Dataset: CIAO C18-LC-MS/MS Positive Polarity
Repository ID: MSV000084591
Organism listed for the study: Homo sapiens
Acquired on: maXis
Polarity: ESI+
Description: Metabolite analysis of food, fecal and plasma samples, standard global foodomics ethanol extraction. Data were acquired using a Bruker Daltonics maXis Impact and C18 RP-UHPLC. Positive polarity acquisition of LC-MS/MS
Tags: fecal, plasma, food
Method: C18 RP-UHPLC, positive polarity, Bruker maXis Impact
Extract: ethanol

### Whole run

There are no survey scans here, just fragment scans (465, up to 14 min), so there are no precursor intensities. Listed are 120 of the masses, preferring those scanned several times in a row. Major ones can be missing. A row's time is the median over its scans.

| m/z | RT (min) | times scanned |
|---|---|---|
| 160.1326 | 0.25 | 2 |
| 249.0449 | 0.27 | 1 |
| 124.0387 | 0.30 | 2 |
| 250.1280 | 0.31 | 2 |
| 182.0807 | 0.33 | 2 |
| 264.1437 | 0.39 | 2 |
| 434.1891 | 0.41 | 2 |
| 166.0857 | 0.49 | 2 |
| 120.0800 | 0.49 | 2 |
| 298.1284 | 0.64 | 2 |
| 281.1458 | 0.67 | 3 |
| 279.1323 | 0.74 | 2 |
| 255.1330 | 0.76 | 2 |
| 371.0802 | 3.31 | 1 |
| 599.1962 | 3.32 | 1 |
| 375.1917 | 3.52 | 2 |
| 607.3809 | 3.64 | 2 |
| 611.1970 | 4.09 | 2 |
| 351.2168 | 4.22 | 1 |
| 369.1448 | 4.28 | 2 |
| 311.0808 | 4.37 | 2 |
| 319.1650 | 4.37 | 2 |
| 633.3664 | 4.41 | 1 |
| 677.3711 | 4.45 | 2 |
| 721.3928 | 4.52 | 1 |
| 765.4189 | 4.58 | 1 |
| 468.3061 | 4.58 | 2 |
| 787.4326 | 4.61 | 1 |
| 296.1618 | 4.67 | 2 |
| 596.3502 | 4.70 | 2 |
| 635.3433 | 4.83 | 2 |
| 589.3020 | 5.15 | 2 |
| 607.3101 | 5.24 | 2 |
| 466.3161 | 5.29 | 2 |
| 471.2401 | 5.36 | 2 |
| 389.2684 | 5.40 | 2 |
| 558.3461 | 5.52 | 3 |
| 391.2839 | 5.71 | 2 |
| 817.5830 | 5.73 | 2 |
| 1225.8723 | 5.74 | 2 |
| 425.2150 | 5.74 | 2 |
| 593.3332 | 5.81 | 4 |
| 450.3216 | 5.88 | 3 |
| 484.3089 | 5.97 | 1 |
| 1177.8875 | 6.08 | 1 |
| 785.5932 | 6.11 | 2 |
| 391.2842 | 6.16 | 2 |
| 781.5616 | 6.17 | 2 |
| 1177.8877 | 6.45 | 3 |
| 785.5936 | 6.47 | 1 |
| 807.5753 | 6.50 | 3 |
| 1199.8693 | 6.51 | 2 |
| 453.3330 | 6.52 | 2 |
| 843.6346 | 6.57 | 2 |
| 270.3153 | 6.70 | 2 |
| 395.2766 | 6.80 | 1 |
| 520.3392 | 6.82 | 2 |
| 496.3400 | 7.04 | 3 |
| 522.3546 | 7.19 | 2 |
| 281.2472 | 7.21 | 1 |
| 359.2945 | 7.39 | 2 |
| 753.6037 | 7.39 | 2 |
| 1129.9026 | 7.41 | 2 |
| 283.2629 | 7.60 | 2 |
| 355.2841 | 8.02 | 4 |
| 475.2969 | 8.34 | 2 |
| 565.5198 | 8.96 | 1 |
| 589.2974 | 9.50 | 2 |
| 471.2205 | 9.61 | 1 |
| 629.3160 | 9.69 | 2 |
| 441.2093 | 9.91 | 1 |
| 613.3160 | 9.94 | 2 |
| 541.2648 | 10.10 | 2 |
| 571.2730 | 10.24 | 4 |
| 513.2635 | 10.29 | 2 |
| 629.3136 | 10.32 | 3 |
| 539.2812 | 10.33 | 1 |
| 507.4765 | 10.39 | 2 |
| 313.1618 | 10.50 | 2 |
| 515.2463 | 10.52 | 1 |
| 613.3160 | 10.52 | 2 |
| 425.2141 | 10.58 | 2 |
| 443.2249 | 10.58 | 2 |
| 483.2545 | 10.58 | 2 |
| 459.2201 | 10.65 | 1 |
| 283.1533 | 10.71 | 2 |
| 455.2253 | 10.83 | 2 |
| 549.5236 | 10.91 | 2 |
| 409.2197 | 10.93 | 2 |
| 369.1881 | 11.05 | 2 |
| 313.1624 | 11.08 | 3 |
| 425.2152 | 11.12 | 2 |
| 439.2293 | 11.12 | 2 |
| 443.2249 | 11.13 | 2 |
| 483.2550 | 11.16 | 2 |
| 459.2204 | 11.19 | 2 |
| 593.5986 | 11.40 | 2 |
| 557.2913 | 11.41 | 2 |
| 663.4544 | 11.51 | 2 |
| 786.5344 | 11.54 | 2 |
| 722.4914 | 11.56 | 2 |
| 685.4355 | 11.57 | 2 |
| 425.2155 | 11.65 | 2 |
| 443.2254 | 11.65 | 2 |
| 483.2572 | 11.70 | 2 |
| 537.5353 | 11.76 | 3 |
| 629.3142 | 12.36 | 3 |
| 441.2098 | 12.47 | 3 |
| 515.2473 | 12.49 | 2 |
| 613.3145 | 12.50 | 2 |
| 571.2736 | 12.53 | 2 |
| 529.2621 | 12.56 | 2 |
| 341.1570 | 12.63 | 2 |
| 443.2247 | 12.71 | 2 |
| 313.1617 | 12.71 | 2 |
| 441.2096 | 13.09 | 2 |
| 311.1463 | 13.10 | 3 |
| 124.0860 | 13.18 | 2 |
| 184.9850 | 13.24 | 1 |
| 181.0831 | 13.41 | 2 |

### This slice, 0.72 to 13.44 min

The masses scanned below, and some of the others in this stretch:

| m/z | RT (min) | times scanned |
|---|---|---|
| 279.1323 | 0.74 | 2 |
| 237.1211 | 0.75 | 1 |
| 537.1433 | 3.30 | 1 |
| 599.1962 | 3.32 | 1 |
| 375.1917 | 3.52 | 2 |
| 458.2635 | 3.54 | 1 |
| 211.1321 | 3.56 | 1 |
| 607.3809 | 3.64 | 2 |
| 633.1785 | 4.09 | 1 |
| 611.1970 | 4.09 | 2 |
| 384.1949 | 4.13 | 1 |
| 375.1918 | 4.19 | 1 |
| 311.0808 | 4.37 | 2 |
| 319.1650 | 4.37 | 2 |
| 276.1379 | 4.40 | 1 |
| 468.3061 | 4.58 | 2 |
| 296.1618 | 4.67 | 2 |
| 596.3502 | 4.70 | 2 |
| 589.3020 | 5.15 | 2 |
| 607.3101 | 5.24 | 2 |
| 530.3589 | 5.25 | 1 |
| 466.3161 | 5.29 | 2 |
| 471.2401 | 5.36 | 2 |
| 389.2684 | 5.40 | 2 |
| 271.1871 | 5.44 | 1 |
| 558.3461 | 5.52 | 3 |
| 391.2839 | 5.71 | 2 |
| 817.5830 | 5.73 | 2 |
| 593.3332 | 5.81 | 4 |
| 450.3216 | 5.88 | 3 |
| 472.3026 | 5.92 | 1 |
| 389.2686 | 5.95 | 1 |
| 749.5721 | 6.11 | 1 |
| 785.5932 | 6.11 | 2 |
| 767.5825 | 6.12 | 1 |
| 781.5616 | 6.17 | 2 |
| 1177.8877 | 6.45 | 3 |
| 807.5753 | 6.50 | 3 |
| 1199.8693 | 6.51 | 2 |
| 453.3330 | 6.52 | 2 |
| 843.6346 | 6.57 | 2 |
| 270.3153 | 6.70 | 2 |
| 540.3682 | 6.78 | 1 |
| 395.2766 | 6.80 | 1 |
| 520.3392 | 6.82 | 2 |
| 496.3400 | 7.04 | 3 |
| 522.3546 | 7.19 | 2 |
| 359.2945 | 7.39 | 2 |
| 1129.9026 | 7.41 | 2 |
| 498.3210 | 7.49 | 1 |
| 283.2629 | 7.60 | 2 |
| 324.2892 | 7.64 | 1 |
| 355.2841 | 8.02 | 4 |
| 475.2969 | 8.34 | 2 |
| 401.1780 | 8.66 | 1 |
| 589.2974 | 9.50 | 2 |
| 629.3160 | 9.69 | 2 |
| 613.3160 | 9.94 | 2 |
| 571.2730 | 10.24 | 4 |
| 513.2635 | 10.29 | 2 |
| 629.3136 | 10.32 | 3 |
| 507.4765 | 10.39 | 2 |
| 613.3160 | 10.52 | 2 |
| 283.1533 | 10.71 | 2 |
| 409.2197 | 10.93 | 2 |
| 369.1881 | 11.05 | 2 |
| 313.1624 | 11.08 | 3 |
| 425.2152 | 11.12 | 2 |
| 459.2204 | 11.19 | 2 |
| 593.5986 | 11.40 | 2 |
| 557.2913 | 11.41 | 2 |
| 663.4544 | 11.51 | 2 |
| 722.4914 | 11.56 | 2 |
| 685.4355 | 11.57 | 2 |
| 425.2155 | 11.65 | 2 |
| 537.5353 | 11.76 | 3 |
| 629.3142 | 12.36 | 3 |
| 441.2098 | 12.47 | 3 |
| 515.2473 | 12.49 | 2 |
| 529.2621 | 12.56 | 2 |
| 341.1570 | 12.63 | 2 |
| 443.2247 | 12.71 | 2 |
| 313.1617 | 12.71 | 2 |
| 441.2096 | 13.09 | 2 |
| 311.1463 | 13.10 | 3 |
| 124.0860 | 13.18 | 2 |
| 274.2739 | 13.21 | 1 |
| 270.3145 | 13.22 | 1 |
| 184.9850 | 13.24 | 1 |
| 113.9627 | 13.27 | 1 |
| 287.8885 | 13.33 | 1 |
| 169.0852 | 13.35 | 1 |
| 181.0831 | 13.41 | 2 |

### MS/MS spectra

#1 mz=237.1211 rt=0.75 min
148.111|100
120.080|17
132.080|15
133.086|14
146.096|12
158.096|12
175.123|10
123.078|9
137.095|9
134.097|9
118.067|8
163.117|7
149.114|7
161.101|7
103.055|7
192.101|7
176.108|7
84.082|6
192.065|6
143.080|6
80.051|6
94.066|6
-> Small ions: 148.111 C10H14N+, 137.095 C9H13O+, 133.086 C6H13O3+, 132.080 C9H10N+, 120.080 C8H10N+. No confident formula. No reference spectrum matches.

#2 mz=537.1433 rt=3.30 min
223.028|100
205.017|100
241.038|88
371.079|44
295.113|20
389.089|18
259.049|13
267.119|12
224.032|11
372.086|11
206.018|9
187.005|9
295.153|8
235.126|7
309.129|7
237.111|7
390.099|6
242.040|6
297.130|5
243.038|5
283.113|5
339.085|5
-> Formula candidates: C26H25N4O7S+, score 0.13. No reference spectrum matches.

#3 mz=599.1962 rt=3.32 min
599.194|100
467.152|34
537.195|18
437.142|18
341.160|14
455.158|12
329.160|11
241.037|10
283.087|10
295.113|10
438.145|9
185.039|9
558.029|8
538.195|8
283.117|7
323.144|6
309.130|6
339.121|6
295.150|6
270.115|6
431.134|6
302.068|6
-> Mass differences fit C5H8O4 to 467.152, C6H10O5 to 437.142. No confident formula. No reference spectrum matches.

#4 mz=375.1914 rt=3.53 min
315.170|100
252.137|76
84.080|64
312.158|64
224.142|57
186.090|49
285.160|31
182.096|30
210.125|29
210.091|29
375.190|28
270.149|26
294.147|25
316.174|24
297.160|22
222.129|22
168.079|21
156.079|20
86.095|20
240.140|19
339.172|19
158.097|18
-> Likely formula C20H26N2O5 ([M+H]+, ion C20H27N2O5+).
Peak assignments: 84.080 = C5H10N+; 86.095 = C5H12N+; 168.079 = C12H10N+; 182.096 = C13H12N+; 186.090 = C12H12NO+; 210.091 = C14H12NO+; 210.125 = C12H18O3+•; 224.142 = C16H18N+; 252.137 = C17H18NO+; 294.147 = C19H20NO2+; 312.158 = C19H22NO3+; 315.170 = C18H23N2O3+; 375.190 = precursor

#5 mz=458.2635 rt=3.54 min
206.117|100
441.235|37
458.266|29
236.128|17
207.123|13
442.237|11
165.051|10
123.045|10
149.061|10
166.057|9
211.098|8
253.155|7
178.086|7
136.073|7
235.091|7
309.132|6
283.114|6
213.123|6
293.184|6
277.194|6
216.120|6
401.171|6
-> Tentative composition C25H36N3O5+. A better scan would help confirm this.
Peak assignments: 178.086 = C10H12NO2+; 206.117 = C12H16NO2+; 213.123 = C10H17N2O3+; 236.128 = C13H18NO3+; 277.194 = C21H25+; 293.184 = C16H25N2O3+; 441.235 = C25H33N2O5+; 458.266 = precursor

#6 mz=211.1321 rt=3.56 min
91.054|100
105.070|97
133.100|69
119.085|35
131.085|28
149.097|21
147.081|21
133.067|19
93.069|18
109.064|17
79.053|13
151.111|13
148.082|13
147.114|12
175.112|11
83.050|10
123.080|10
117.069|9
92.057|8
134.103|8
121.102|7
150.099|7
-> Likely formula C12H18O3 ([M+H]+, ion C12H19O3+).
Peak assignments: 79.053 = C6H7+; 83.050 = C5H7O+; 91.054 = C7H7+; 93.069 = C7H9+; 105.070 = C8H9+; 109.064 = C7H9O+; 117.069 = C9H9+; 119.085 = C9H11+; 131.085 = C10H11+; 133.100 = C10H13+; 151.111 = C10H15O+; 175.112 = C12H15O+
Chance of each structure for C12H18O3 [M+H]+: Jasmonic acid, CCC=CCC1C(=O)CCC1CC(=O)O, p=0.16; not listed, p=0.84

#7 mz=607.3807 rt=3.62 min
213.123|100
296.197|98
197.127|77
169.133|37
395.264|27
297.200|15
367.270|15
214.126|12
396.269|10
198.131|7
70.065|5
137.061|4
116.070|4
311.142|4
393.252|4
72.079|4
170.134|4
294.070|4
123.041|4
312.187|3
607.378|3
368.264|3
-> Ion formula C30H51N6O7+; adduct and structure open. Class: Polypeptides.
Peak assignments: 70.065 = C4H8N+; 116.070 = C5H10NO2+; 169.133 = C9H17N2O+; 197.127 = C10H17N2O2+; 311.142 = C23H19O+; 395.264 = C20H35N4O4+; 607.378 = precursor

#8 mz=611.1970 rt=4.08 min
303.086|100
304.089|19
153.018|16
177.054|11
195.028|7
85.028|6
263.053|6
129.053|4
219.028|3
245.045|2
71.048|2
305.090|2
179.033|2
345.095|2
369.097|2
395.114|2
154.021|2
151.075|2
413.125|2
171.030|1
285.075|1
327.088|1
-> Tentatively Hesperidin, COc1ccc(C2CC(=O)c3c(O)cc(OC4OC(COC5OC(C)C(O)C(O)C5O)C(O)C(O)C4O)cc3O2)cc1O or a related isomer (C28H34O15, [M+H]+). Class: Flavonoids.
Peak assignments: 85.028 = C4H5O2+; 153.018 = C7H5O4+; 177.054 = C10H9O3+; 195.028 = C9H7O5+; 263.053 = C13H11O6+; 303.086 = C16H15O6+

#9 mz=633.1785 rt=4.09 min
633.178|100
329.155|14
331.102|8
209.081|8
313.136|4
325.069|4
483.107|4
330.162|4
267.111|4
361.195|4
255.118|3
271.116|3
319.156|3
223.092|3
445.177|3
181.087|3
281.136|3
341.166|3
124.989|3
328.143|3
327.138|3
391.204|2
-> Elutes with scan 8, and the two masses fit one molecule, C28H34O15, as [M+H]+ there and [M+Na]+ here. Tentatively Hesperidin, COc1ccc(C2CC(=O)c3c(O)cc(OC4OC(COC5OC(C)C(O)C(O)C5O)C(O)C(O)C4O)cc3O2)cc1O or a related isomer (C28H34O15, [M+Na]+). Class: Flavonoids.
Peak assignments: 271.116 = C13H19O6+; 281.136 = C15H21O5+; 325.069 = C18H13O6+; 328.143 = C23H20O2+•; 329.155 = C14H26NaO7+; 331.102 = C14H19O9+; 483.107 = C19H24NaO13+; 633.178 = precursor
Chance of each structure for C28H34O15 [M+Na]+: Hesperidin, COc1ccc(C2CC(=O)c3c(O)cc(OC4OC(COC5OC(C)C(O)C(O)C5O)C(O)C(O)C4O)cc3O2)cc1O, p=0.34; not listed, p=0.66

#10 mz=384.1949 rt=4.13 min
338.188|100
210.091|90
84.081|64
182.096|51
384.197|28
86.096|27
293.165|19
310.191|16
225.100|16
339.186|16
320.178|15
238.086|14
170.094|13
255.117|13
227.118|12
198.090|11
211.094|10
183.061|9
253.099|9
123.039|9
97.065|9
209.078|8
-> Mass differences fit CH2O2 to 338.188, CH2O2 + H2O to 320.178. Small ions: 97.065 C6H9O+, 86.096 C5H12N+, 84.081 C5H10N+. No confident formula. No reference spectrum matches.

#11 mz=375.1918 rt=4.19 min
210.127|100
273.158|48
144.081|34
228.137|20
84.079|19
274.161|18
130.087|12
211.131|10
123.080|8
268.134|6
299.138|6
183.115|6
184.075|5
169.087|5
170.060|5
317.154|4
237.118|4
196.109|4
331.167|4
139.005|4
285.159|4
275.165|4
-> Small ions: 144.081 C10H10N+. No confident formula. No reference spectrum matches.

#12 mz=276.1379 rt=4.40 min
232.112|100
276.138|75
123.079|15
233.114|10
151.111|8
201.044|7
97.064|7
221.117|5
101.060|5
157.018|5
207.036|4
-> Small ions: 151.111 C10H15O+. Formula candidates: C11H22N3O3S+, score 0.10. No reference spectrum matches.

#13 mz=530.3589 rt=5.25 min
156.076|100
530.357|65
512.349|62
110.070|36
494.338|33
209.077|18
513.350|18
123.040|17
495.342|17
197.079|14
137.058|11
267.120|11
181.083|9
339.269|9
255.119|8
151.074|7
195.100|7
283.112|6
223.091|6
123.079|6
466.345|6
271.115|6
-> Tentatively His-CDCA, CC(CCC(=O)NC(Cc1cnc[nH]1)C(=O)O)C1CCC2C3C(O)CC4CC(O)CCC4(C)C3CCC12C or a related isomer (C30H47N3O5, [M+H]+). Class: Steroids and steroid derivatives.
Peak assignments: 110.070 = C5H8N3+; 151.074 = C9H11O2+; 156.076 = C6H10N3O2+; 267.120 = C12H17N3O4+•; 495.342 = C30H45N3O3+•; 530.357 = precursor

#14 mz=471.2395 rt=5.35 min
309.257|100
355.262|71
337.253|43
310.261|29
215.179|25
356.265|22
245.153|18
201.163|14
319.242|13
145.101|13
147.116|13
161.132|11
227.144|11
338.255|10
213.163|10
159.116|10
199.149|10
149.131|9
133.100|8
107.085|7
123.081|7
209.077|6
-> Likely formula C24H38O7S ([M+H]+, ion C24H39O7S+). Class: Steroids and steroid derivatives.
Peak assignments: 107.085 = C8H11+; 133.100 = C10H13+; 145.101 = C11H13+; 147.116 = C11H15+; 149.131 = C11H17+; 159.116 = C12H15+; 161.132 = C12H17+; 201.163 = C15H21+; 213.163 = C16H21+; 215.179 = C16H23+; 245.153 = C16H21O2+; 309.257 = C23H33+
Chance of each structure for C24H38O7S [M+H]+: CC(CCC(=O)O)C1CCC2C3CCC4CC(OS(=O)(=O)O)CCC4(C)C3CC(=O)C12C (in silico), p=0.13; not listed, p=0.87

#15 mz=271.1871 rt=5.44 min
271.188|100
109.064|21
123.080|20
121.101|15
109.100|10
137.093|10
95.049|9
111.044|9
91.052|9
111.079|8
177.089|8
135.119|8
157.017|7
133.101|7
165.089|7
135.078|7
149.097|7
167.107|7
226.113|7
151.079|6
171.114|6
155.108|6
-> No confident formula. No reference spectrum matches.

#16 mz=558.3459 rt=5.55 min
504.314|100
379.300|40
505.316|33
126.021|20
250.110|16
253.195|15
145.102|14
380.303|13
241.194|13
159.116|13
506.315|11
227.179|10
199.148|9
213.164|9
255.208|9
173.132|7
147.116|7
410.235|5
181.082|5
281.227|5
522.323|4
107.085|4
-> Likely formula C29H51NO7S ([M+H]+, ion C29H52NO7S+).

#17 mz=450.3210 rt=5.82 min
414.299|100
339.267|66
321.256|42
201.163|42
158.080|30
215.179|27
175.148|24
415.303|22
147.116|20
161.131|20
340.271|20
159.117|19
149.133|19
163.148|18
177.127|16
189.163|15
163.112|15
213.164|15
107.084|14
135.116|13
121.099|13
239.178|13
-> Tentative: Glycoursodeoxycholic acid (C26H43NO5, [M+H]+), CC(CCC(=O)NCC(=O)O)C1CCC2C3C(O)CC4CC(O)CCC4(C)C3CCC12C, or a close isomer. The isomer glycodeoxycholic acid (CC(CCC(=O)NCC(=O)O)C1CCC2C3CCC4CC(O)CCC4(C)C3CC(O)C12C) fits about as well. (Lipids and lipid-like molecules / Steroids and steroid derivatives).
Peak assignments: 135.116 = C10H15+; 147.116 = C11H15+; 158.080 = C7H12NO3+; 159.117 = C12H15+; 161.131 = C12H17+; 163.112 = C11H15O+; 163.148 = C12H19+; 175.148 = C13H19+; 177.127 = C12H17O+; 189.163 = C14H21+; 201.163 = C15H21+; 213.164 = C16H21+; 215.179 = C16H23+; 239.178 = C18H23+; 321.256 = C24H33+; 339.267 = C24H35O+; 414.299 = C26H40NO3+

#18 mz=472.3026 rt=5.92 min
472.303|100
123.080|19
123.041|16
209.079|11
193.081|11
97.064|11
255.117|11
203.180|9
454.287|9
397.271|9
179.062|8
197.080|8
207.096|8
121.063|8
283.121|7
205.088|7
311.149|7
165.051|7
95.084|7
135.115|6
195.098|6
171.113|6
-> Elutes with scan 17, and the two masses fit one molecule, C26H43NO5, as [M+H]+ there and [M+Na]+ here. So this ion is probably C26H43NNaO5+.
Peak assignments: 95.084 = C7H11+; 97.064 = C6H9O+; 121.063 = C8H9O+; 135.115 = C10H15+; 165.051 = C7H10NaO3+; 195.098 = C9H16NaO3+; 197.080 = C10H13O4+; 205.088 = C15H11N+•; 397.271 = C26H37O3+; 472.303 = precursor

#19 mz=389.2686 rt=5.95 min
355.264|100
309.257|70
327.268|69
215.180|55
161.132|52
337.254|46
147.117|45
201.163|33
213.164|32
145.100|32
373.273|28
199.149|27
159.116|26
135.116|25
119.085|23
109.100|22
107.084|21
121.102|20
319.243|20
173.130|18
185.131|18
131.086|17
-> Ion formula C24H37O4+; adduct and structure open. Class: Steroids and steroid derivatives.
Peak assignments: 107.084 = C8H11+; 109.100 = C8H13+; 119.085 = C9H11+; 135.116 = C10H15+; 145.100 = C11H13+; 147.117 = C11H15+; 159.116 = C12H15+; 161.132 = C12H17+; 185.131 = C14H17+; 201.163 = C15H21+; 309.257 = C23H33+; 327.268 = C23H35O+
Chance of each structure: 3,12-Diketocholanic acid, CC(CCC(=O)O)C1CCC2C3CCC4CC(=O)CCC4(C)C3CC(=O)C12C as [M+H]+, p=0.06; 3-alpha-7-beta-12-keto, CC(CCC(=O)O)C1CCC2C3C(O)CC4CC(O)CCC4(C)C3CC(=O)C12C as [M+H-H2O]+, p=0.05; not listed, p=0.89

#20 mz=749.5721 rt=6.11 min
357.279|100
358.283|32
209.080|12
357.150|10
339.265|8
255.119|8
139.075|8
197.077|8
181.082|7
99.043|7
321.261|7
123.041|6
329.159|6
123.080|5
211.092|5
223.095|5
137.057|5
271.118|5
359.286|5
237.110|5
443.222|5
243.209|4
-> Tentative composition C48H77O6+. A better scan would help confirm this.

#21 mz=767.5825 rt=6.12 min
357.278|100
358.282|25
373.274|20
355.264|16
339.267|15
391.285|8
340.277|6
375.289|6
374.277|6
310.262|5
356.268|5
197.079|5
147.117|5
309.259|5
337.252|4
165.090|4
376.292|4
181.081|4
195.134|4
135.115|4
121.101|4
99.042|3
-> Tentatively CC(CCC(=O)OC1CCC2(C)C(C1)CC(O)C1C2CCC2(C)C(C(C)CCC(=O)O)CCC12)C1CCC2C3C(O)CC4CC(O)CCC4(C)C3CCC12C or a related isomer (C48H78O7, [M+H]+). Class: Steroids and steroid derivatives.
Peak assignments: 147.117 = C11H15+; 165.090 = C10H13O2+; 197.079 = C10H13O4+; 337.252 = C24H33O+; 339.267 = C24H35O+; 357.278 = C24H37O2+; 375.289 = C24H39O3+
Chance of each structure for C48H78O7 [M+H]+: CC(CCC(=O)OC1CCC2(C)C(CCC3C2CC(O)C2(C)C(C(C)CCC(=O)O)CCC32)C1)C1CCC2C3CCC4CC(O)CCC4(C)C3CC(O)C12C, p=0.10; CC(CCC(=O)OC1CCC2(C)C(C1)CC(O)C1C2CCC2(C)C(C(C)CCC(=O)O)CCC12)C1CCC2C3C(O)CC4CC(O)CCC4(C)C3CCC12C, p=0.10; CC(CCC(=O)O)C1CCC2C3C(O)CC4CC(OC(=O)CCC(C)C5CCC6C7CCC8CC(O)CCC8(C)C7CC(O)C56C)CCC4(C)C3CCC12C, p=0.04; CC(CCC(=O)OC1CCC2(C)C(CCC3C2CC(O)C2(C)C(C(C)CCC(=O)O)CCC32)C1)C1CCC2C3C(O)CC4CC(O)CCC4(C)C3CCC12C, p=0.03; not listed, p=0.73

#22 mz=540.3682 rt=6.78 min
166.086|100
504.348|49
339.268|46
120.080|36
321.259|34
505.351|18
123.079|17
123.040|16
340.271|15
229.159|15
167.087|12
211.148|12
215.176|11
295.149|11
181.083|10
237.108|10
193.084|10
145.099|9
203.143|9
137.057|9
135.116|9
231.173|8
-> Tentative composition C33H50NO5+. A better scan would help confirm this.

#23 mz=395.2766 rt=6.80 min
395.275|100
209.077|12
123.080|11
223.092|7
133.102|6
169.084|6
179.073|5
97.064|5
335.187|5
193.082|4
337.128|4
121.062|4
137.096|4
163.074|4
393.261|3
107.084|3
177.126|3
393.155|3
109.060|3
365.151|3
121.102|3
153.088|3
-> Small ions: 137.096 C9H13O+, 97.064 C6H9O+. No confident formula. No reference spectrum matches.

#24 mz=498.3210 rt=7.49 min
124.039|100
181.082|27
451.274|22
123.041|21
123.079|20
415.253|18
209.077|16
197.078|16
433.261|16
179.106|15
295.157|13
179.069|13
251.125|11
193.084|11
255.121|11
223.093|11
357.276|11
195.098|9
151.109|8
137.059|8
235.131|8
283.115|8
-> Small ions: 124.039 C6H6NO2+. No confident formula. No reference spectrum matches.

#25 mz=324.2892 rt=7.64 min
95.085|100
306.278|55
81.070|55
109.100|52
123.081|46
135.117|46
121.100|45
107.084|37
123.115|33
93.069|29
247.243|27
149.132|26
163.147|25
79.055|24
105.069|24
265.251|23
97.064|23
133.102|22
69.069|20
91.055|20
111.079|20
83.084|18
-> Likely formula C20H37NO2 ([M+H]+, ion C20H38NO2+).
Peak assignments: 69.069 = C5H9+; 79.055 = C6H7+; 81.070 = C6H9+; 91.055 = C7H7+; 93.069 = C7H9+; 95.085 = C7H11+; 97.064 = C6H9O+; 105.069 = C8H9+; 107.084 = C8H11+; 109.100 = C8H13+; 111.079 = C7H11O+; 123.115 = C9H15+; 149.132 = C11H17+; 163.147 = C12H19+; 265.251 = C18H33O+; 306.278 = C20H36NO+

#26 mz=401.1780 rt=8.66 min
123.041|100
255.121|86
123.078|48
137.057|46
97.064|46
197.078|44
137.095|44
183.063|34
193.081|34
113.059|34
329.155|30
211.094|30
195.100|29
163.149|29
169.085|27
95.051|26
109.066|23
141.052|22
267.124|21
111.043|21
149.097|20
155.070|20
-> Small ions: 155.070 C8H11O3+, 137.095 C9H13O+, 113.059 C6H9O2+, 97.064 C6H9O+. No confident formula. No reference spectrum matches.

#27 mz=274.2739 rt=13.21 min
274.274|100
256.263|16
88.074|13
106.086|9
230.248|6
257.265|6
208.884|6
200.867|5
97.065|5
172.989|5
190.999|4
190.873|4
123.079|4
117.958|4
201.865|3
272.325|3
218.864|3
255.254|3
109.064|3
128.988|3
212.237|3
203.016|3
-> Ion formula C16H36NO2+; adduct and structure open.

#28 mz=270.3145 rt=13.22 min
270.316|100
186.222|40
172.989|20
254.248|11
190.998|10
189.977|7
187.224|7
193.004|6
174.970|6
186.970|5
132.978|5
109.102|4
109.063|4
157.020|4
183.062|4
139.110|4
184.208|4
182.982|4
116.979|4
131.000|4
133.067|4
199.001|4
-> Ion formula C18H40N+; adduct and structure open. A better scan would help confirm this.

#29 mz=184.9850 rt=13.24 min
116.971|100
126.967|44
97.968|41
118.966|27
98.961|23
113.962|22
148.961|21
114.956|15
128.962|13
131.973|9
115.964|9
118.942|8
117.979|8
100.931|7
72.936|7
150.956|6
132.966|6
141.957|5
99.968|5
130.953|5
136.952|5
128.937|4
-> Likely inorganic or metal-containing ion.

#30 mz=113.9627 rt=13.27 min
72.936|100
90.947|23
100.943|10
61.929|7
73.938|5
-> Likely inorganic or metal-containing ion.

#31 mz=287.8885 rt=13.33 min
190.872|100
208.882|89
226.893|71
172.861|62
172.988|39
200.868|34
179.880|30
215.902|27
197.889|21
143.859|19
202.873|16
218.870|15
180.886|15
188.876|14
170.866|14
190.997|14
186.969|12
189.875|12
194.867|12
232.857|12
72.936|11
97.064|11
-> Likely inorganic or metal-containing ion.

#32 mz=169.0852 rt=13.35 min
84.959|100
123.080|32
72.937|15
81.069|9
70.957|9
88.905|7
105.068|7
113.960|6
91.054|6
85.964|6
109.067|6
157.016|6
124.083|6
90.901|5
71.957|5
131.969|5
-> Tentative composition C9H13O3+. A better scan would help confirm this. Much of the strong signal is not assigned to this ion.

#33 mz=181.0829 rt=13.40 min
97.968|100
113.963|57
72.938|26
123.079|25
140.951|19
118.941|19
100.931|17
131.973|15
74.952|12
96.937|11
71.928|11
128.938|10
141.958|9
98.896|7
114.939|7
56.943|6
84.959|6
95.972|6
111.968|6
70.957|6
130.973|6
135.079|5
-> Likely inorganic or metal-containing ion.

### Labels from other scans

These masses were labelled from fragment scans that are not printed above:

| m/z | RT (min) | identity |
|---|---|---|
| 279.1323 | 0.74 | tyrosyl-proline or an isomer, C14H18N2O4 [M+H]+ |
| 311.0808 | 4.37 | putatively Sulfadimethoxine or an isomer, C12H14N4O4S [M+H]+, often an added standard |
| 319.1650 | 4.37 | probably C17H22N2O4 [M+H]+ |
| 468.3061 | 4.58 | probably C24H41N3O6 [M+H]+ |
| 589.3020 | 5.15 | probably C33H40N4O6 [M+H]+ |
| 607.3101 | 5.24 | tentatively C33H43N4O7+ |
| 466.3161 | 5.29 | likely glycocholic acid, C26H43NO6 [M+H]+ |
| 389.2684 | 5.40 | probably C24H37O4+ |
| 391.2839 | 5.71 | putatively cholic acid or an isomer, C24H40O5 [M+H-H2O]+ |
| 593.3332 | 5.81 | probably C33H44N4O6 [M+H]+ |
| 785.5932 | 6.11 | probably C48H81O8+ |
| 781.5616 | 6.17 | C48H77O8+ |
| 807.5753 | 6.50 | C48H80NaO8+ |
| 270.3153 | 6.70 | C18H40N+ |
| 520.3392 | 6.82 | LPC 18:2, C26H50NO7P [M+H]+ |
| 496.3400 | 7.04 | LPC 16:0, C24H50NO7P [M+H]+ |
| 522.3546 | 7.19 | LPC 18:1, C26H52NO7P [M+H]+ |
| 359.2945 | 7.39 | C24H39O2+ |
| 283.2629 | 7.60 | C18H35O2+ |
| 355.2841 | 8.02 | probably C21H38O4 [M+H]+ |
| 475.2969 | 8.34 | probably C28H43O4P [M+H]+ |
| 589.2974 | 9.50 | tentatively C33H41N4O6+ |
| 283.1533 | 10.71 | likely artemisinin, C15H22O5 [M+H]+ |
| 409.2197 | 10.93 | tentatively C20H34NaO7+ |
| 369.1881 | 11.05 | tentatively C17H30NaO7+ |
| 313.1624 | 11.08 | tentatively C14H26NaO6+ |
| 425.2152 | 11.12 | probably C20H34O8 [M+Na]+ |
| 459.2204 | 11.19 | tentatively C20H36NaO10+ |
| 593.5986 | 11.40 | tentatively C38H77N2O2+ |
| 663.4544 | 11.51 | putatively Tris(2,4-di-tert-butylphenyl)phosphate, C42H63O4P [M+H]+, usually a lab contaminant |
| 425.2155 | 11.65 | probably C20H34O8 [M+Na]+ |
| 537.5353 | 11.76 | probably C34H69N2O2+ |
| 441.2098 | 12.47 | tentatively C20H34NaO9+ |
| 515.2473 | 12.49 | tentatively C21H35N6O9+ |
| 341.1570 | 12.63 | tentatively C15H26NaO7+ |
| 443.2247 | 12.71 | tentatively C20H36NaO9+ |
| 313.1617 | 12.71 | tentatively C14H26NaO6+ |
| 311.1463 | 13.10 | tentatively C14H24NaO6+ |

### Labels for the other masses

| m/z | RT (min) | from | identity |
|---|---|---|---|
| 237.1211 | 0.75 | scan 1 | unknown |
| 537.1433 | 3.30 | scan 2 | unknown |
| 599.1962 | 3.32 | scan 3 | unknown |
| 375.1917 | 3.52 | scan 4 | probably C20H26N2O5 [M+H]+ |
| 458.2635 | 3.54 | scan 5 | tentatively C25H36N3O5+ |
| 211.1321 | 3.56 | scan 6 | probably C12H18O3 [M+H]+ |
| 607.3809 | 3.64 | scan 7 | C30H51N6O7+ |
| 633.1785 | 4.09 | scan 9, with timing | probably [M+Na]+ of the molecule that gives 611.1970 (tentatively Hesperidin or an isomer) |
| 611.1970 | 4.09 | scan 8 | tentatively Hesperidin or an isomer, C28H34O15 [M+H]+ |
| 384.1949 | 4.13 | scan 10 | unknown |
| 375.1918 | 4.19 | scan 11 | unknown |
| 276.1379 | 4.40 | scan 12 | unknown |
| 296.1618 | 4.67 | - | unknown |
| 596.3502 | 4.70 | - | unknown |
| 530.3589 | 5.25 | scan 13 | tentatively His-CDCA or an isomer, C30H47N3O5 [M+H]+ |
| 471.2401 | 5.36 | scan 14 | probably C24H38O7S [M+H]+ |
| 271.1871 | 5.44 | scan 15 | unknown |
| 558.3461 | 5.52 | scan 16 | probably C29H51NO7S [M+H]+ |
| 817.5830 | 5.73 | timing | probably [2M+H]+ of the molecule that gives 391.2839 (putatively cholic acid or an isomer) |
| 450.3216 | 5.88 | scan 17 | tentatively Glycoursodeoxycholic acid or an isomer, C26H43NO5 [M+H]+ |
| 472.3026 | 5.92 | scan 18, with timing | probably [M+Na]+ of the molecule that gives 450.3216 (tentatively Glycoursodeoxycholic acid or an isomer) |
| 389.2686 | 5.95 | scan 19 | C24H37O4+ |
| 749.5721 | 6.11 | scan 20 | tentatively C48H77O6+ |
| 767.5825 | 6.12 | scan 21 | tentatively CC(CCC(=O)OC1CCC2(C)C(C1)CC(O)C1C2CCC2(C)C(C(C)CCC(=O)O)CCC12)C1CCC2C3C(O)CC4CC(O)CCC4(C)C3CCC12C or an isomer, C48H78O7 [M+H]+ |
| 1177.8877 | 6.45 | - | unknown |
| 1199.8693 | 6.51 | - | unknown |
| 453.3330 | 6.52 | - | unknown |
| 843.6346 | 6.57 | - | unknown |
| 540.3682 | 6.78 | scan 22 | tentatively C33H50NO5+ |
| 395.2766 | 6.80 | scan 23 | unknown |
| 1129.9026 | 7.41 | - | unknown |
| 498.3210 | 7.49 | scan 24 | unknown |
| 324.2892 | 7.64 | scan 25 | probably C20H37NO2 [M+H]+ |
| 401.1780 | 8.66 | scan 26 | unknown |
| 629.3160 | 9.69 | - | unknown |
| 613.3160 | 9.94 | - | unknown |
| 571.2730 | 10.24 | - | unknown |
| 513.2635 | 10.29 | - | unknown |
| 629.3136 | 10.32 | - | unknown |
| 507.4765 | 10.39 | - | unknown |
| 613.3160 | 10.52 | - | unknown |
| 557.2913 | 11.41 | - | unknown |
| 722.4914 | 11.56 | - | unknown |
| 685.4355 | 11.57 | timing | probably [M+Na]+ of the molecule that gives 663.4544 (putatively Tris(2,4-di-tert-butylphenyl)phosphate), usually a lab contaminant |
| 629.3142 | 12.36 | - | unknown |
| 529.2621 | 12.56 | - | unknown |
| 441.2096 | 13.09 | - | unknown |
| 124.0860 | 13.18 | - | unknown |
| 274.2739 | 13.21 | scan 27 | probably C16H36NO2+ |
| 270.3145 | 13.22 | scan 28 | probably C18H40N+ |
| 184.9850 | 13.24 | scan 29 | probably an inorganic or metal-containing ion |
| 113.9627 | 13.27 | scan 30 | probably an inorganic or metal-containing ion |
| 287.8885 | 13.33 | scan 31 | probably an inorganic or metal-containing ion |
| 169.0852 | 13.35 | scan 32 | tentatively C9H13O3+ (the spectrum may be mixed) |
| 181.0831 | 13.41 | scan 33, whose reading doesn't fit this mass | unknown |

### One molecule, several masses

- At 4.09 min, 2 masses probably come from one molecule, tentatively Hesperidin or an isomer (C28H34O15): 611.1970 [M+H]+ and 633.1785 [M+Na]+.
- At 5.71 min, 2 masses probably come from one molecule, putatively cholic acid or an isomer (C24H40O5): 391.2839 [M+H-H2O]+ and 817.5830 [2M+H]+.
- At 5.88 min, 2 masses probably come from one molecule, tentatively Glycoursodeoxycholic acid or an isomer (C26H43NO5): 450.3216 [M+H]+ and 472.3026 [M+Na]+.
- At 11.51 min, 2 masses probably come from one molecule, putatively Tris(2,4-di-tert-butylphenyl)phosphate (C42H63O4P), usually a lab contaminant: 663.4544 [M+H]+ and 685.4355 [M+Na]+.